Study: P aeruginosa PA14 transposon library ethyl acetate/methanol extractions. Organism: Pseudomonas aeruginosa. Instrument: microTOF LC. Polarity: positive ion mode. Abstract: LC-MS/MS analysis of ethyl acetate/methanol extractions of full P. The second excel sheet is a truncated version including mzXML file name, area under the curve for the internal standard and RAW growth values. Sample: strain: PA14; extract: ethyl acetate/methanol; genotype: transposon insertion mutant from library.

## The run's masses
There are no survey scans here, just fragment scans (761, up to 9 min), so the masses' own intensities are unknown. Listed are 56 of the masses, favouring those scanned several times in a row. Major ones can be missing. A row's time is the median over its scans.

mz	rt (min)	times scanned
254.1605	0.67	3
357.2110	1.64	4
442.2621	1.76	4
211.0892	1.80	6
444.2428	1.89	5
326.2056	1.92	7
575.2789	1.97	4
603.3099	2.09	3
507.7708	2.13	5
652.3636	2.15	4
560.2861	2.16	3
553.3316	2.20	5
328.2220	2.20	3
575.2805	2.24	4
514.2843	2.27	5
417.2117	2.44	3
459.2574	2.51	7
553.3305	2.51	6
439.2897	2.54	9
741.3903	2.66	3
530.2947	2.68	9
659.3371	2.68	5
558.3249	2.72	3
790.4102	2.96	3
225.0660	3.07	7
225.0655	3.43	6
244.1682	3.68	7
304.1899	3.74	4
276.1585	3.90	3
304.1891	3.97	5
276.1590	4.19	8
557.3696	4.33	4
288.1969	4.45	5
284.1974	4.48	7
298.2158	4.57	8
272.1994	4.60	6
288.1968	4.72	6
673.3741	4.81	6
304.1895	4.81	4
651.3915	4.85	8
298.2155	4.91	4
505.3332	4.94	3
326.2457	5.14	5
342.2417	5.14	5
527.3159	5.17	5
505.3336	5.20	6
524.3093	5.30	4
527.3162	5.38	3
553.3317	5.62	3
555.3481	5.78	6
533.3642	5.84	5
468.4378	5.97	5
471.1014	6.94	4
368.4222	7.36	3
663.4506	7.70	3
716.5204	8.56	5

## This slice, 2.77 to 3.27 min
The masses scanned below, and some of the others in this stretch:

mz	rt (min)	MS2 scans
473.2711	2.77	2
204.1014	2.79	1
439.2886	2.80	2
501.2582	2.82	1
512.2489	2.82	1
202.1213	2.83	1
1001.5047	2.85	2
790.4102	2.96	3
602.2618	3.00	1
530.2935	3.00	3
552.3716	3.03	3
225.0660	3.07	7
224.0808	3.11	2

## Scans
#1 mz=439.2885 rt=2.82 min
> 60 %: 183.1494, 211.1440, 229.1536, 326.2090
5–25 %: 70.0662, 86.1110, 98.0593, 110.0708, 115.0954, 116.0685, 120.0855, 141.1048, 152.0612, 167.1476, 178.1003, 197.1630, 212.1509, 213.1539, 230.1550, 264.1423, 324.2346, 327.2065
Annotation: Ion C22H39N4O5+, likely [M+H]+ of C22H38N4O5; structure open. This scan alone may not settle the call.
Peaks: 70.0662 C4H8N+; 98.0593 C5H8NO+; 110.0708 C5H8N3+; 183.1494 C10H19N2O+; 197.1630 C11H21N2O+; 211.1440 C11H19N2O2+; 229.1536 C11H21N2O3+

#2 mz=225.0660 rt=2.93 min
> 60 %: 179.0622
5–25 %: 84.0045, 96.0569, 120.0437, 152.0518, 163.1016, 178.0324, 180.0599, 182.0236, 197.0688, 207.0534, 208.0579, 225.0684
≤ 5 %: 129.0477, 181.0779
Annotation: [M+H]+ of C13H8N2O2; a weak lead is phenazine-1-carboxylic acid, O=C(O)c1cccc2nc3ccccc3nc12 or something close to it.
Peaks: 120.0437 C7H6NO+; 179.0622 C12H7N2+ (CH2O2 lost); 181.0779 C12H9N2+ (CO2 lost); 197.0688 C12H9N2O+ (CO lost); 207.0534 C13H7N2O+ (H2O lost); 225.0684 precursor
Possible structures for C13H8N2O2 [M+H]+ (probability): 0.45 phenazine-1-carboxylic acid, O=C(O)c1cccc2nc3ccccc3nc12; 0.17 O=c1ccc2ccc3ccc(=O)n4c3c2n1C4; 0.38 other

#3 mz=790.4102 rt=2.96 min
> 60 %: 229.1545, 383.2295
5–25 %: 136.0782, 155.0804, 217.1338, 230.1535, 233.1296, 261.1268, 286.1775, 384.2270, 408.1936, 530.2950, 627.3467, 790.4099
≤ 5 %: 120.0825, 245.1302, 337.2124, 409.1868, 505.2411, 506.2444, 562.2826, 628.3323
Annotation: Best ion formula, uncertain: C41H56N7O9+. This scan alone may not settle the call.
Peaks: 155.0804 C7H11N2O2+; 217.1338 C13H17N2O+; 229.1545 C11H21N2O3+; 230.1535 C15H20NO+; 233.1296 C13H17N2O2+; 261.1268 C19H17O+; 790.4099 precursor
Possible structures for C41H55N7O9 [M+H]+ (probability): 0.36 CCC(C)C(NC(=O)C1CCCN1C(=O)CNC(=O)C1CCCN1C(=O)C(Cc1ccccc1)NC(=O)C1CCCN1C(=O)C(N)Cc1ccc(O)cc1)C(=O)O; 0.64 other

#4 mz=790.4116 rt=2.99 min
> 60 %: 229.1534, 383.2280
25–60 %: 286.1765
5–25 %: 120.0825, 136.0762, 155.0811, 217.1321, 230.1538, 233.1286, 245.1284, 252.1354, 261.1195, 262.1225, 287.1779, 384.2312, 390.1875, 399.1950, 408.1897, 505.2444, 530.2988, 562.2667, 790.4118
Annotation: Likely CCC(C)C(NC(=O)C1CCCN1C(=O)CNC(=O)C1CCCN1C(=O)C(Cc1ccccc1)NC(=O)C1CCCN1C(=O)C(N)Cc1ccc(O)cc1)C(=O)O or a close isomer (C41H55N7O9, [M+H]+).
Peaks: 120.0825 C8H10N+; 136.0762 C8H10NO+; 155.0811 C7H11N2O2+; 229.1534 C11H21N2O3+; 233.1286 C13H17N2O2+; 245.1284 C14H17N2O2+; 261.1195 C9H17N4O5+; 790.4118 precursor

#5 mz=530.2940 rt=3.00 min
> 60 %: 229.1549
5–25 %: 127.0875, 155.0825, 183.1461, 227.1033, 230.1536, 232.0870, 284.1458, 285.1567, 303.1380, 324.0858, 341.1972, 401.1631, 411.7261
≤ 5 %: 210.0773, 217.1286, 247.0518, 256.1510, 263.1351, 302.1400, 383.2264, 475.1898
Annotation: [M+H]+ of C27H39N5O6; a weak lead is CCC(C)C(NC(=O)C1CCCN1C(=O)CNC(=O)C1CCCN1C(=O)C(N)Cc1ccccc1)C(=O)O or something close to it. This scan alone may not settle the call.
Peaks: 127.0875 C6H11N2O+; 155.0825 C7H11N2O2+; 217.1286 C8H17N4O3+; 227.1033 C10H15N2O4+; 229.1549 C11H21N2O3+; 230.1536 C15H20NO+; 232.0870 C15H10N3+; 256.1510 C8H22N3O6+; 263.1351 C9H19N4O5+; 302.1400 C17H20NO4+
Possible structures for C27H39N5O6 [M+H]+ (probability): 0.29 CCC(C)C(NC(=O)C1CCCN1C(=O)CNC(=O)C1CCCN1C(=O)C(N)Cc1ccccc1)C(=O)O; 0.07 CC(C)CC(NC(=O)C1CCCN1C(=O)CNC(=O)C1CCCN1C(=O)C(N)Cc1ccccc1)C(=O)O (in silico); 0.03 CCC(C)C(NC(=O)C1CCCN1C(=O)C(Cc1ccccc1)NC(=O)C1CCCN1C(=O)CN)C(=O)O; 0.61 other

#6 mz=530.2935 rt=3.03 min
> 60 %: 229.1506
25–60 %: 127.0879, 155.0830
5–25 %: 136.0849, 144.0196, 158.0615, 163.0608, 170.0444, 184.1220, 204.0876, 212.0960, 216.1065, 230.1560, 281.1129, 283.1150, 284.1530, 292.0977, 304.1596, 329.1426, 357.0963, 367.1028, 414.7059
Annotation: [M+H]+ of C27H39N5O6; a weak lead is CCC(C)C(NC(=O)C1CCCN1C(=O)CNC(=O)C1CCCN1C(=O)C(N)Cc1ccccc1)C(=O)O or something close to it. Likely class: Polypeptides. This scan alone may not settle the call.
Peaks: 127.0879 C6H11N2O+; 155.0830 C7H11N2O2+; 158.0615 C10H8NO+; 281.1129 C13H17N2O5+; 304.1596 C11H22N5O5+; 329.1426 C13H21N4O6+
Possible structures for C27H39N5O6 [M+H]+ (probability): 0.29 CCC(C)C(NC(=O)C1CCCN1C(=O)CNC(=O)C1CCCN1C(=O)C(N)Cc1ccccc1)C(=O)O; 0.07 CC(C)CC(NC(=O)C1CCCN1C(=O)CNC(=O)C1CCCN1C(=O)C(N)Cc1ccccc1)C(=O)O (in silico); 0.03 CCC(C)C(NC(=O)C1CCCN1C(=O)C(Cc1ccccc1)NC(=O)C1CCCN1C(=O)CN)C(=O)O; 0.61 other

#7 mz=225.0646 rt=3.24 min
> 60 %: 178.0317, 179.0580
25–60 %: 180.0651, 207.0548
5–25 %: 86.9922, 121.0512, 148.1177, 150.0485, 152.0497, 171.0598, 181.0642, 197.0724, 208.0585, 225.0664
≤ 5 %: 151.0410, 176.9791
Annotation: Best ion formula, uncertain: C13H9N2O2+. This scan alone may not settle the call.

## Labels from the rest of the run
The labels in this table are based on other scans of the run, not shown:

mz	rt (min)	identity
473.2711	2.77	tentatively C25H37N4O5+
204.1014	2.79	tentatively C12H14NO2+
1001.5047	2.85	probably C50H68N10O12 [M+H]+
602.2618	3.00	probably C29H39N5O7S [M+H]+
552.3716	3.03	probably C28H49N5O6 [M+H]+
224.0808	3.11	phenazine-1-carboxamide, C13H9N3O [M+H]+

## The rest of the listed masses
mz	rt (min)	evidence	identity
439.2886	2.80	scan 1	probably C22H38N4O5 [M+H]+
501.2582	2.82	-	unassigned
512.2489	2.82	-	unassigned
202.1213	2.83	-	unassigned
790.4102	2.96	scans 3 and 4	likely CCC(C)C(NC(=O)C1CCCN1C(=O)CNC(=O)C1CCCN1C(=O)C(Cc1ccccc1)NC(=O)C1CCCN1C(=O)C(N)Cc1ccc(O)cc1)C(=O)O or an isomer, C41H55N7O9 [M+H]+
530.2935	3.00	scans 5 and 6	tentatively CCC(C)C(NC(=O)C1CCCN1C(=O)CNC(=O)C1CCCN1C(=O)C(N)Cc1ccccc1)C(=O)O or an isomer, C27H39N5O6 [M+H]+
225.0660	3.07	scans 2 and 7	tentatively phenazine-1-carboxylic acid or an isomer, C13H8N2O2 [M+H]+